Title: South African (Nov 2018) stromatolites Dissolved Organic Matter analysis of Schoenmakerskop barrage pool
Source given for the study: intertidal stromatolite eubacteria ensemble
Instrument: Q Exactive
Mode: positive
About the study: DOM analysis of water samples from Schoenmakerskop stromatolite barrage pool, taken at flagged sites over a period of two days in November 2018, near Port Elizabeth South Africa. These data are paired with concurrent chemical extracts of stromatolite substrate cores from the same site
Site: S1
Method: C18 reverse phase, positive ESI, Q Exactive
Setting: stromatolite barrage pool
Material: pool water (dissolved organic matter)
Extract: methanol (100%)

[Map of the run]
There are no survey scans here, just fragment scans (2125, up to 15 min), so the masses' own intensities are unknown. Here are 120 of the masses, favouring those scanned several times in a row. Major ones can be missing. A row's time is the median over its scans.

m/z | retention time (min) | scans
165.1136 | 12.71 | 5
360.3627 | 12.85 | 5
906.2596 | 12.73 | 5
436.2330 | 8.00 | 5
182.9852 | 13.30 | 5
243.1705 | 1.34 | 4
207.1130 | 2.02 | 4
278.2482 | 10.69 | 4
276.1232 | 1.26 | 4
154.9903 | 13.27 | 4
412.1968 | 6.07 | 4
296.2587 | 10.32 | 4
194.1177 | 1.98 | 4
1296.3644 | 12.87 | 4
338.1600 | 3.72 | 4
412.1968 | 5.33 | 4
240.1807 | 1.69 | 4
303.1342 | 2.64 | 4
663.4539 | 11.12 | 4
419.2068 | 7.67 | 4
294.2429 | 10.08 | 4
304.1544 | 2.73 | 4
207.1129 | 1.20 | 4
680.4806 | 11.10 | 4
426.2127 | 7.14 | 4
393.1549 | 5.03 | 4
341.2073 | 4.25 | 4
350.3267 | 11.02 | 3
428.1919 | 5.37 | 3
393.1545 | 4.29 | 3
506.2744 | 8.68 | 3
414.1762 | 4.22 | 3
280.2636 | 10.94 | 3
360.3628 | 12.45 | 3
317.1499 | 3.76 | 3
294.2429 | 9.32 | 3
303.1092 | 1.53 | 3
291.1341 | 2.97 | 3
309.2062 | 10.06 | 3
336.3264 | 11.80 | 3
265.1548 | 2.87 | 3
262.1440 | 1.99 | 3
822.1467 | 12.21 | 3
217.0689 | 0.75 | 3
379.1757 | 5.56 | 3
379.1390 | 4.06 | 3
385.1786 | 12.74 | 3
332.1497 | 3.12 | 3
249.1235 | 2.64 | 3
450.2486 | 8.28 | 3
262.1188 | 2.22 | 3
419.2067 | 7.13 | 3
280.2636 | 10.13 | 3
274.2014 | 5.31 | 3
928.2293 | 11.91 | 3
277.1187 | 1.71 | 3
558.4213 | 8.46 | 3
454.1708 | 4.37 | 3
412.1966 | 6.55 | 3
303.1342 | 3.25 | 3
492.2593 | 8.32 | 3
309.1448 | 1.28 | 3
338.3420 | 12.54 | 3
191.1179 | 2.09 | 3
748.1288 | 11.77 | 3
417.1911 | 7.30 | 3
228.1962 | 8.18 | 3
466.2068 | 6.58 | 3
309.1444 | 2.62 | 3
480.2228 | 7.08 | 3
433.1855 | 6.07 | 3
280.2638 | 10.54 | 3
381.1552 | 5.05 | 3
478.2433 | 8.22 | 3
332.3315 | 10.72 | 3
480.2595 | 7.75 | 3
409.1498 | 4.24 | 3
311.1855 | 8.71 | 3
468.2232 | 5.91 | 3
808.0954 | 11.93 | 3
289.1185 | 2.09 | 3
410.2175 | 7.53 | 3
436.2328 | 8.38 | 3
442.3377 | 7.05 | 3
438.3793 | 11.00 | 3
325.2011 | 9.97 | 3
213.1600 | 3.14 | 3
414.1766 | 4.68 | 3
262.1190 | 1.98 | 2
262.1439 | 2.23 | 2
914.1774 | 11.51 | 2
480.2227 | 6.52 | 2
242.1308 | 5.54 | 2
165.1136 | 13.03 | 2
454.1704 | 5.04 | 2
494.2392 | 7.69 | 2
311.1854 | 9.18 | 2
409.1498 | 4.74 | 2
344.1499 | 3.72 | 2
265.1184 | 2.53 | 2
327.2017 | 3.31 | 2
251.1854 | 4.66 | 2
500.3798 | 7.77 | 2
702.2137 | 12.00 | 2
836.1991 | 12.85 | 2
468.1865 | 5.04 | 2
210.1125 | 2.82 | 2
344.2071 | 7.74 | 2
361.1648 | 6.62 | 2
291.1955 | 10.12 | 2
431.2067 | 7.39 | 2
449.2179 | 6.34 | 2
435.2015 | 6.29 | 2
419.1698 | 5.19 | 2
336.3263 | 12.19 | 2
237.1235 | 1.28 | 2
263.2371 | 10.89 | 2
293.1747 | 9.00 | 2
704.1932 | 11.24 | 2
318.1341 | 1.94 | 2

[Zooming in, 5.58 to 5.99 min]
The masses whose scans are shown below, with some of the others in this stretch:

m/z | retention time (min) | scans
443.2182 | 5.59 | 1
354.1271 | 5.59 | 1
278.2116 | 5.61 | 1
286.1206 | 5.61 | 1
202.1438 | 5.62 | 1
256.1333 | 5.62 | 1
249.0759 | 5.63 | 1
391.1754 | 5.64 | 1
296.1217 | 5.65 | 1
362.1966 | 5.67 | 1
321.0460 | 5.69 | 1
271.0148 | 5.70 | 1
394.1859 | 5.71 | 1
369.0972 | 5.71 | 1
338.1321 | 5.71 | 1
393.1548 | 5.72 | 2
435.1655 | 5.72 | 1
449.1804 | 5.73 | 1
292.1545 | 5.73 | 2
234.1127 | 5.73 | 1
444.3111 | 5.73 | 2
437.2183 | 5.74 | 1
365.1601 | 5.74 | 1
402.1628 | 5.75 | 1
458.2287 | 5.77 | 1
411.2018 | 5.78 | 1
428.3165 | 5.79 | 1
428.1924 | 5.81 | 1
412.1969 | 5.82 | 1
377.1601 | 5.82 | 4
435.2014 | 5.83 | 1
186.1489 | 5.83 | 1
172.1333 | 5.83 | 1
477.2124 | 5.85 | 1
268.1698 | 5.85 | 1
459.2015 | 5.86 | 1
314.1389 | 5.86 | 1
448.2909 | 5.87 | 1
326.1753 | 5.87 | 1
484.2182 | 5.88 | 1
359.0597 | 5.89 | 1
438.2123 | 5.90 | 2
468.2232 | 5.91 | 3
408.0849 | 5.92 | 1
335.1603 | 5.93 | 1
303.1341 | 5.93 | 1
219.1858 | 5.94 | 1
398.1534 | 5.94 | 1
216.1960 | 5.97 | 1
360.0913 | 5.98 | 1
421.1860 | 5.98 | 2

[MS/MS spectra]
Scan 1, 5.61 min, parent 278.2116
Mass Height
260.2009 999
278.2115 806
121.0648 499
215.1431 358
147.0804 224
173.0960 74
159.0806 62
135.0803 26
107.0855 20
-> Venlafaxine, C17H27NO2, [M+H]+, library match (level 2). SMILES COc1ccc(C(CN(C)C)C2(O)CCCCC2)cc1. Class: Benzenoids > Phenol ethers.
Peak formulas, by exact mass: m/z 121.0648 C8H9O+ | m/z 135.0803 C9H11O+ | m/z 147.0804 C10H11O+ | m/z 215.1431 C15H19O+ | m/z 260.2009 C17H26NO+ | m/z 278.2115 precursor

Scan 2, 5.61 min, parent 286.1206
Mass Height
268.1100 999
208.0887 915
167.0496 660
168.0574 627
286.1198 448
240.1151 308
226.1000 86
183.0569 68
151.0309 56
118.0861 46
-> Ion C14H21ClNO3+, likely [M+H]+ of C14H20ClNO3; structure open. Class: Carboxylic acids and derivatives.
Peak formulas, by exact mass: m/z 118.0861 C5H12NO2+ | m/z 151.0309 C9H8Cl+ | m/z 167.0496 C9H10ClN+• | m/z 168.0574 C9H11ClN+ | m/z 183.0569 C10H12ClO+ | m/z 208.0887 C12H15ClN+ | m/z 226.1000 C12H17ClNO+ | m/z 240.1151 C13H19ClNO+ | m/z 268.1100 C14H19ClNO2+ | m/z 286.1198 precursor

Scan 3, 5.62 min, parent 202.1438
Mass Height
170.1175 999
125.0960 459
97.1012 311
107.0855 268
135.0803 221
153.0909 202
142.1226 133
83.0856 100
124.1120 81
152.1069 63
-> Composition C10H20NO3+; not identified further. Class: Fatty Acyls.
Peak formulas, by exact mass: m/z 83.0856 C6H11+ | m/z 97.1012 C7H13+ | m/z 107.0855 C8H11+ | m/z 124.1120 C8H14N+ | m/z 125.0960 C8H13O+ | m/z 135.0803 C9H11O+ | m/z 142.1226 C8H16NO+ | m/z 152.1069 C9H14NO+ | m/z 153.0909 C9H13O2+ | m/z 170.1175 C9H16NO2+

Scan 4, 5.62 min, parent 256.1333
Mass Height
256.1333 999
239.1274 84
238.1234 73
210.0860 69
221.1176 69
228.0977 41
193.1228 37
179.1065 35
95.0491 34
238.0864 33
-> Best ion formula, uncertain: C16H18NO2+. This scan alone may not settle the call.

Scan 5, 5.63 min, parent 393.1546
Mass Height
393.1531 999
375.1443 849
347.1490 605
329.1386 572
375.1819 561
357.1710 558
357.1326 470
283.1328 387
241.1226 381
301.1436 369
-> Composition C20H25O8+; not identified further.
Peak formulas, by exact mass: m/z 241.1226 C16H17O2+ | m/z 283.1328 C18H19O3+ | m/z 301.1436 C18H21O4+ | m/z 329.1386 C19H21O5+ | m/z 347.1490 C19H23O6+ | m/z 357.1326 C20H21O6+ | m/z 375.1443 C20H23O7+ | m/z 393.1531 precursor

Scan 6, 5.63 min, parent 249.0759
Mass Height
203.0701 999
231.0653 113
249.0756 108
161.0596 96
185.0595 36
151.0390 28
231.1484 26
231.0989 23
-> Ion C13H13O5+, likely [M+H]+ of C13H12O5; structure open.
Peak formulas, by exact mass: m/z 161.0596 C10H9O2+ | m/z 203.0701 C12H11O3+ | m/z 231.0653 C13H11O4+ | m/z 249.0756 precursor

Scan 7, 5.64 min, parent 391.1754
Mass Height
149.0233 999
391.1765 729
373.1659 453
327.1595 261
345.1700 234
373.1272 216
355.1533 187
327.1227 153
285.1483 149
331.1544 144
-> Ion C21H27O7+, likely [M+H]+ of C21H26O7; structure open.
Peak formulas, by exact mass: m/z 149.0233 C8H5O3+ | m/z 285.1483 C18H21O3+ | m/z 327.1227 C19H19O5+ | m/z 327.1595 C20H23O4+ | m/z 331.1544 C19H23O5+ | m/z 345.1700 C20H25O5+ | m/z 355.1533 C21H23O5+ | m/z 391.1765 precursor
Structure candidates for C21H26O7 [M+H]+, most likely first: Salvinorin B, COC(=O)C1CC(O)C(=O)C2C1(C)CCC1C(=O)OC(c3ccoc3)CC12C (0.24) | C=C1CC23CC1(O)CCC2C12C=COC(O1)C(C)(C(=O)OC)C2C3C(=O)OC (0.10) | CCOC(=O)C1CC(O)CC2C1C1CC3(OC(c4ccoc4)CC23C)C(=O)O1 (0.06) | none of these (0.60)

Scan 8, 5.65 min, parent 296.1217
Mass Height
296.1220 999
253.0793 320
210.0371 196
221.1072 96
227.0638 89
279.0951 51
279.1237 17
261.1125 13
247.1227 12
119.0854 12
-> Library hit: c1ccc2c(c1)N=C(N1CCNCC1)c1ccccc1S2; C17H17N3S; [M+H]+. Belongs to Benzothiazepines.
Peak formulas, by exact mass: m/z 210.0371 C13H8NS+ (*C1=Nc2ccccc2Sc2ccccc21) | m/z 221.1072 C15H13N2+ | m/z 227.0638 C13H11N2S+ | m/z 247.1227 C17H15N2+ | m/z 253.0793 C15H13N2S+ | m/z 279.0951 C17H15N2S+ | m/z 296.1220 precursor

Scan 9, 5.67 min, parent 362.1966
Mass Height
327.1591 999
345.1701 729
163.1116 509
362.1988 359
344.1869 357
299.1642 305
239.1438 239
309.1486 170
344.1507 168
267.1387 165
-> Composition C20H28NO5+; not identified further.
Peak formulas, by exact mass: m/z 163.1116 C11H15O+ | m/z 239.1438 C17H19O+ | m/z 267.1387 C18H19O2+ | m/z 299.1642 C19H23O3+ | m/z 309.1486 C20H21O3+ | m/z 327.1591 C20H23O4+ | m/z 345.1701 C20H25O5+ | m/z 362.1988 precursor

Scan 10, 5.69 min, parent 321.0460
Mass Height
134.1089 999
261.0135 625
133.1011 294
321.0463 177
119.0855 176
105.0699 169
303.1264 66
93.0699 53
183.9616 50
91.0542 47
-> C15H14ClN2O2S+ fits the precursor's mass; [M+H]+ of C15H13ClN2O2S. Structure not assigned.
Peak formulas, by exact mass: m/z 91.0542 C7H7+ | m/z 93.0699 C7H9+ | m/z 105.0699 C8H9+ | m/z 119.0855 C9H11+ | m/z 183.9616 C7H3ClNOS+ | m/z 261.0135 C14H10ClOS+ | m/z 321.0463 precursor

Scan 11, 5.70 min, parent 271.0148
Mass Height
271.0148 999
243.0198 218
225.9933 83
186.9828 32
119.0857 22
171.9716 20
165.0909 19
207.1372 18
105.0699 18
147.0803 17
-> Mass differences fit CO to 243.0198, CH3NO to 225.9933. Formula candidates: C10H9Cl2N4O+, score 0.09. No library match.

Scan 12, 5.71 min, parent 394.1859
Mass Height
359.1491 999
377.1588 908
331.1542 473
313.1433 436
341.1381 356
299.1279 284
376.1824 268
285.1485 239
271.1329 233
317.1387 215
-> Ion C20H28NO7+, likely [M+NH4]+ of C20H24O7; structure open.
Peak formulas, by exact mass: m/z 271.1329 C17H19O3+ | m/z 285.1485 C18H21O3+ | m/z 299.1279 C18H19O4+ | m/z 313.1433 C19H21O4+ | m/z 317.1387 C18H21O5+ | m/z 331.1542 C19H23O5+ | m/z 341.1381 C20H21O5+ | m/z 359.1491 C20H23O6+ | m/z 377.1588 C20H25O7+

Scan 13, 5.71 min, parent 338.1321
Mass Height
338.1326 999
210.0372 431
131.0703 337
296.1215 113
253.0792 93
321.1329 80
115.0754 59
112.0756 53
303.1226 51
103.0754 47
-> Ion C19H20N3OS+, likely [M+H]+ of C19H19N3OS; structure open. Class: Benzothiazepines.
Peak formulas, by exact mass: m/z 112.0756 C6H10NO+ | m/z 210.0372 C13H8NS+ | m/z 253.0792 C15H13N2S+ | m/z 296.1215 C17H18N3S+ | m/z 338.1326 precursor
Structure candidates for C19H19N3OS [M+H]+, most likely first: CC(=O)N1CCN(C2=Nc3ccccc3Sc3ccccc32)CC1 (0.47) | none of these (0.53)

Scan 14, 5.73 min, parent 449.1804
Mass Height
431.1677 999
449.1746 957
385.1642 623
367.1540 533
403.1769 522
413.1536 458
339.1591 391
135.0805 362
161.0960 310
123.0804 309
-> Mass differences fit CH2O2 + H2O to 385.1642. Small ions: 135.0805 C9H11O+, 123.0804 C8H11O+. No confident formula. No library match.

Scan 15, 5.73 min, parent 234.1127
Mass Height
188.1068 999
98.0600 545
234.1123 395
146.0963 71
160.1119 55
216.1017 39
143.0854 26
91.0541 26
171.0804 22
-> Ion C13H16NO3+, likely [M+H]+ of C13H15NO3; structure open.
Peak formulas, by exact mass: m/z 98.0600 C5H8NO+ | m/z 146.0963 C10H12N+ | m/z 160.1119 C11H14N+ | m/z 188.1068 C12H14NO+ | m/z 234.1123 precursor
Structure candidates for C13H15NO3 [M+H]+, most likely first: 2-(6-oxopiperidin-2-yl)-2-phenylacetic acid, O=C1CCCC(C(C(=O)O)c2ccccc2)N1 (0.23) | none of these (0.77)

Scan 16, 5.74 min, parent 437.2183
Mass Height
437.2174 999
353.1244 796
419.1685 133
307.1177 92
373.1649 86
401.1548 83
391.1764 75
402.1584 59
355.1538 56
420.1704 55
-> Formula candidates: C24H29N4O4+, score 0.19. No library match.

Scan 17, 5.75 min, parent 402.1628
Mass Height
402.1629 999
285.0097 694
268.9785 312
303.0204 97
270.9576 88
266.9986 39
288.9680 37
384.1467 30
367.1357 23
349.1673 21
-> Likely siloxane background ion.

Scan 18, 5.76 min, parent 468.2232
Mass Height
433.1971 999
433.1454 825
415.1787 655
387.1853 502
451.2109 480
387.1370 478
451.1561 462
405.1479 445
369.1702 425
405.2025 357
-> Ion C23H34NO9+, likely [M+NH4]+ of C23H30O9; structure open.

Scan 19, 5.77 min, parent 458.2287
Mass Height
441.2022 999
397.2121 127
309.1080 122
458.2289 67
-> Best ion formula, uncertain: C24H32N3O6+.
Peak formulas, by exact mass: m/z 309.1080 C14H17N2O6+ | m/z 397.2121 C23H29N2O4+ | m/z 441.2022 C24H29N2O6+ | m/z 458.2289 precursor

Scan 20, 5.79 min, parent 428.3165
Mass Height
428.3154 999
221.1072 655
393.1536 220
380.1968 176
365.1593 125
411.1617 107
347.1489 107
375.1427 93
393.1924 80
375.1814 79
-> No confident formula. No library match.

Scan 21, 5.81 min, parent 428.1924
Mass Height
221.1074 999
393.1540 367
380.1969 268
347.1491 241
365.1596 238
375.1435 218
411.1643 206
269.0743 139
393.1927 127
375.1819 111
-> Ion C20H30NO9+, likely [M+NH4]+ of C20H26O9; structure open.
Peak formulas, by exact mass: m/z 347.1491 C19H23O6+ | m/z 365.1596 C19H25O7+ | m/z 375.1435 C20H23O7+ | m/z 393.1540 C20H25O8+ | m/z 411.1643 C20H27O9+

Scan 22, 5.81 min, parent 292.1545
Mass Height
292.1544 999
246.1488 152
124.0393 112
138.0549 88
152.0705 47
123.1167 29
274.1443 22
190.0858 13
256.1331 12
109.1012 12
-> Ion C16H22NO4+, likely [M+H]+ of C16H21NO4; structure open.
Peak formulas, by exact mass: m/z 109.1012 C8H13+ | m/z 123.1167 C9H15+ | m/z 124.0393 C6H6NO2+ | m/z 138.0549 C7H8NO2+ | m/z 152.0705 C8H10NO2+ | m/z 190.0858 C11H12NO2+ | m/z 246.1488 C15H20NO2+ | m/z 256.1331 C16H18NO2+ | m/z 274.1443 C16H20NO3+ | m/z 292.1544 precursor

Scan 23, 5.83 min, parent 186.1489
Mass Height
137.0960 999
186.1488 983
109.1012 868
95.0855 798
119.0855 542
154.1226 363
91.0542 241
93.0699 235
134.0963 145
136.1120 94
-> Composition C10H20NO2+; not identified further.
Peak formulas, by exact mass: m/z 91.0542 C7H7+ | m/z 93.0699 C7H9+ | m/z 95.0855 C7H11+ | m/z 109.1012 C8H13+ | m/z 119.0855 C9H11+ | m/z 134.0963 C9H12N+ | m/z 136.1120 C9H14N+ | m/z 137.0960 C9H13O+ | m/z 154.1226 C9H16NO+ | m/z 186.1488 precursor

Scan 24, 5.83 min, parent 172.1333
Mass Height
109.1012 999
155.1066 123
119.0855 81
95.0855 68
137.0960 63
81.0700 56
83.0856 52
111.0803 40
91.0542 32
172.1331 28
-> Ion C9H18NO2+, likely [M+NH4]+ of C9H14O2; structure open.
Peak formulas, by exact mass: m/z 81.0700 C6H9+ | m/z 83.0856 C6H11+ | m/z 95.0855 C7H11+ | m/z 109.1012 C8H13+ | m/z 111.0803 C7H11O+ | m/z 119.0855 C9H11+ | m/z 137.0960 C9H13O+ | m/z 155.1066 C9H15O2+ | m/z 172.1331 precursor

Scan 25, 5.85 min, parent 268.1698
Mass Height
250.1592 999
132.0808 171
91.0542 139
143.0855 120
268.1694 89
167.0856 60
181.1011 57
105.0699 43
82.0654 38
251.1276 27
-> Azacyclonol, OC(c1ccccc1)(c1ccccc1)C1CCNCC1; C18H21NO, [M+H]+. No standard was run. Class: Benzene and substituted derivatives.
Peak formulas, by exact mass: m/z 91.0542 C7H7+ | m/z 105.0699 C8H9+ | m/z 132.0808 C9H10N+ | m/z 143.0855 C11H11+ | m/z 167.0856 C13H11+ | m/z 181.1011 C14H13+ | m/z 250.1592 C18H20N+ | m/z 268.1694 precursor
Structure candidates for C18H21NO [M+H]+, most likely first: Azacyclonol, OC(c1ccccc1)(c1ccccc1)C1CCNCC1 (1.00) | none of these (0.00)

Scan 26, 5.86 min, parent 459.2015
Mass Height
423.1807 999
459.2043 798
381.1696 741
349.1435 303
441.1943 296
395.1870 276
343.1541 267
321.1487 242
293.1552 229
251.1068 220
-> Mass differences fit 2 H2O to 423.1807. No confident formula. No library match.

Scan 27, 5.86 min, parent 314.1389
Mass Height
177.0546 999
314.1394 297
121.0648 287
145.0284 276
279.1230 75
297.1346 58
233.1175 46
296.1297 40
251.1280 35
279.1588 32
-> Tentative: feruloyltyramine (C18H19NO4, [M+H]+), c1cc(C=CC(=O)NCCc2ccc(O)cc2)cc(OC)c1O, or a close isomer. Class: Phenols.
Peak formulas, by exact mass: m/z 121.0648 C8H9O+ | m/z 145.0284 C9H5O2+ | m/z 177.0546 C10H9O3+ | m/z 314.1394 precursor

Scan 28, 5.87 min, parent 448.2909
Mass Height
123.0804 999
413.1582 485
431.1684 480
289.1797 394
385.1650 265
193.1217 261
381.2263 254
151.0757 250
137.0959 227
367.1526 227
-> Small ions: 151.0757 C9H11O2+, 137.0959 C9H13O+, 123.0804 C8H11O+. No confident formula. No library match.

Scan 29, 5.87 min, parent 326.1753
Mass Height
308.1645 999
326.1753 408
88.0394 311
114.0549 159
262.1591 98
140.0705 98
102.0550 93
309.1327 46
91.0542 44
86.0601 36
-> Ion C20H24NO3+, likely [M+H]+ of C20H23NO3; structure open.
Peak formulas, by exact mass: m/z 88.0394 C3H6NO2+ | m/z 91.0542 C7H7+ | m/z 102.0550 C4H8NO2+ | m/z 114.0549 C5H8NO2+ | m/z 140.0705 C7H10NO2+ | m/z 262.1591 C19H20N+ | m/z 308.1645 C20H22NO2+ | m/z 326.1753 precursor
Structure candidates for C20H23NO3 [M+H]+, most likely first: O=C(O)CN1CCC(C(O)(c2ccccc2)c2ccccc2)CC1 (in silico) (0.17) | none of these (0.83)

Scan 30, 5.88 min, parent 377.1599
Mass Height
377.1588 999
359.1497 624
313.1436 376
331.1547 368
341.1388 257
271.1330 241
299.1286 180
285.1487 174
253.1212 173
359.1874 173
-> Composition C20H25O7+; not identified further.
Peak formulas, by exact mass: m/z 271.1330 C17H19O3+ | m/z 285.1487 C18H21O3+ | m/z 299.1286 C18H19O4+ | m/z 313.1436 C19H21O4+ | m/z 331.1547 C19H23O5+ | m/z 341.1388 C20H21O5+ | m/z 359.1497 C20H23O6+ | m/z 377.1588 precursor

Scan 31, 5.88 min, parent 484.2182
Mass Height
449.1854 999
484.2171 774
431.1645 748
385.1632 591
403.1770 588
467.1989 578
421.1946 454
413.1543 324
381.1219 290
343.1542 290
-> Composition C23H34NO10+; not identified further.
Peak formulas, by exact mass: m/z 343.1542 C20H23O5+ | m/z 385.1632 C22H25O6+ | m/z 421.1946 C18H31NO10+• | m/z 484.2171 precursor

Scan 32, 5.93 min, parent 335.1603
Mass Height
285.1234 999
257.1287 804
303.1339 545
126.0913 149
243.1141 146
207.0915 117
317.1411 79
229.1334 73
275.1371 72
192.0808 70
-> Ion C17H23N2O5+, likely [M+H]+ of C17H22N2O5; structure open.
Peak formulas, by exact mass: m/z 126.0913 C7H12NO+ | m/z 192.0808 C14H10N+ | m/z 207.0915 C14H11N2+ | m/z 229.1334 C14H17N2O+ | m/z 257.1287 C15H17N2O2+ | m/z 285.1234 C16H17N2O3+ | m/z 303.1339 C16H19N2O4+

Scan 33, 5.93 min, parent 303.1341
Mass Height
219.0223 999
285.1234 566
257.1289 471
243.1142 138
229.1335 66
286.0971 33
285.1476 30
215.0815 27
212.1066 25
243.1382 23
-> Ion C16H19N2O4+, likely [M+H]+ of C16H18N2O4; structure open.

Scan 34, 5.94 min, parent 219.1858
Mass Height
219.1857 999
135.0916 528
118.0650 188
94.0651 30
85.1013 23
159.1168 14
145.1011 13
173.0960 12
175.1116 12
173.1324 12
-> Ion C14H23N2+, likely [M+H]+ of C14H22N2; structure open.
Peak formulas, by exact mass: m/z 85.1013 C6H13+ | m/z 94.0651 C6H8N+ | m/z 118.0650 C8H8N+ | m/z 135.0916 C8H11N2+ | m/z 219.1857 precursor

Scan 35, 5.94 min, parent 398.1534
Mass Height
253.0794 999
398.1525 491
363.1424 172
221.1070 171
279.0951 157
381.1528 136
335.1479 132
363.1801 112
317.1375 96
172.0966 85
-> Ion C21H24N3O3S+, likely [M+H]+ of C21H23N3O3S; structure open. Class: Benzothiazepines.
Peak formulas, by exact mass: m/z 172.0966 C8H14NO3+ | m/z 221.1070 C15H13N2+ | m/z 253.0794 C15H13N2S+ | m/z 279.0951 C17H15N2S+ | m/z 398.1525 precursor
Structure candidates for C21H23N3O3S [M+H]+, most likely first: O=C(O)COCCN1CCN(C2=Nc3ccccc3Sc3ccccc32)CC1 (0.47) | none of these (0.53)

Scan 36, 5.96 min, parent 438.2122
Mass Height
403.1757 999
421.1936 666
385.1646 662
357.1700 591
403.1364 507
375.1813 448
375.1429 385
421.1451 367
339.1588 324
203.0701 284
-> Ion C22H32NO8+, likely [M+NH4]+ of C22H28O8; structure open.
Peak formulas, by exact mass: m/z 203.0701 C12H11O3+ | m/z 339.1588 C21H23O4+ | m/z 357.1700 C21H25O5+ | m/z 375.1429 C20H23O7+ | m/z 375.1813 C21H27O6+ | m/z 385.1646 C22H25O6+ | m/z 403.1757 C22H27O7+

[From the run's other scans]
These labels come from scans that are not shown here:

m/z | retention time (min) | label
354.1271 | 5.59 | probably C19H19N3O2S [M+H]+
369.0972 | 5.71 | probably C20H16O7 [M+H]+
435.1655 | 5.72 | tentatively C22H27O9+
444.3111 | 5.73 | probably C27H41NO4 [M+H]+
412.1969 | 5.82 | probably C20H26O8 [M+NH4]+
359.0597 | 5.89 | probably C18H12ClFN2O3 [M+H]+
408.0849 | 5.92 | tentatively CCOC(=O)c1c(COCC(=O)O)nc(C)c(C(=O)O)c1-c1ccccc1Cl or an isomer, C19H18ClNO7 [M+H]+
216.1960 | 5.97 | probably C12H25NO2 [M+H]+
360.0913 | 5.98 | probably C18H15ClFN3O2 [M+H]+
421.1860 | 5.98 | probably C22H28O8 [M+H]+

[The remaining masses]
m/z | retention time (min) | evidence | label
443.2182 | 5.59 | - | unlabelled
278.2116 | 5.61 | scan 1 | putatively Venlafaxine, C17H27NO2 [M+H]+
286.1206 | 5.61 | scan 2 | probably C14H20ClNO3 [M+H]+
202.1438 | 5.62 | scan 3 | C10H20NO3+
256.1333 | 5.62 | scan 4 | tentatively C16H18NO2+
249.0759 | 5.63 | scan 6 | probably C13H12O5 [M+H]+
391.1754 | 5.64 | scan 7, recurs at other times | probably C21H26O7 [M+H]+ (perhaps background, or a peak's tail)
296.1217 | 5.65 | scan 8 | putatively c1ccc2c(c1)N=C(N1CCNCC1)c1ccccc1S2, C17H17N3S [M+H]+
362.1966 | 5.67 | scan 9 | C20H28NO5+
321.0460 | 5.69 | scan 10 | probably C15H13ClN2O2S [M+H]+
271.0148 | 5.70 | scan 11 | unlabelled
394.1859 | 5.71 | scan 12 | probably C20H24O7 [M+NH4]+
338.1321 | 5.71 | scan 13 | probably C19H19N3OS [M+H]+
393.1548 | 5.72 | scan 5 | C20H25O8+
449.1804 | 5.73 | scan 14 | unlabelled
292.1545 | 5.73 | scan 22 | probably C16H21NO4 [M+H]+
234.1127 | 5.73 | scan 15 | probably C13H15NO3 [M+H]+
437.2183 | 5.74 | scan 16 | unlabelled
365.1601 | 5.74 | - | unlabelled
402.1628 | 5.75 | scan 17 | probably a siloxane background ion
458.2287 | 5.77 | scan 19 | tentatively C24H32N3O6+
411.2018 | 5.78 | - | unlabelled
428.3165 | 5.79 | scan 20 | unlabelled
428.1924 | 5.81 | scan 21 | probably C20H26O9 [M+NH4]+
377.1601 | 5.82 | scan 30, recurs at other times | C20H25O7+ (perhaps background, or a peak's tail)
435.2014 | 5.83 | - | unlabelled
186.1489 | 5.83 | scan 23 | C10H20NO2+
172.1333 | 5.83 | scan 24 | probably C9H14O2 [M+NH4]+
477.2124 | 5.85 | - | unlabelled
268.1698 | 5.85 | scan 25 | Azacyclonol, C18H21NO [M+H]+
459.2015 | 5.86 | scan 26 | unlabelled
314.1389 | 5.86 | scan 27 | tentatively feruloyltyramine or an isomer, C18H19NO4 [M+H]+
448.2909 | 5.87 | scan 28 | unlabelled
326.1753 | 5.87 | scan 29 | probably C20H23NO3 [M+H]+
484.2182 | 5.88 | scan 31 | C23H34NO10+
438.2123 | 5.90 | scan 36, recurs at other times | probably C22H28O8 [M+NH4]+ (perhaps background, or a peak's tail)
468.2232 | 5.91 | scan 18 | probably C23H30O9 [M+NH4]+
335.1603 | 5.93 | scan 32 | probably C17H22N2O5 [M+H]+
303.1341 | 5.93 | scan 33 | probably C16H18N2O4 [M+H]+
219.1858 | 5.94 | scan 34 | probably C14H22N2 [M+H]+
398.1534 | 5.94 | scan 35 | probably C21H23N3O3S [M+H]+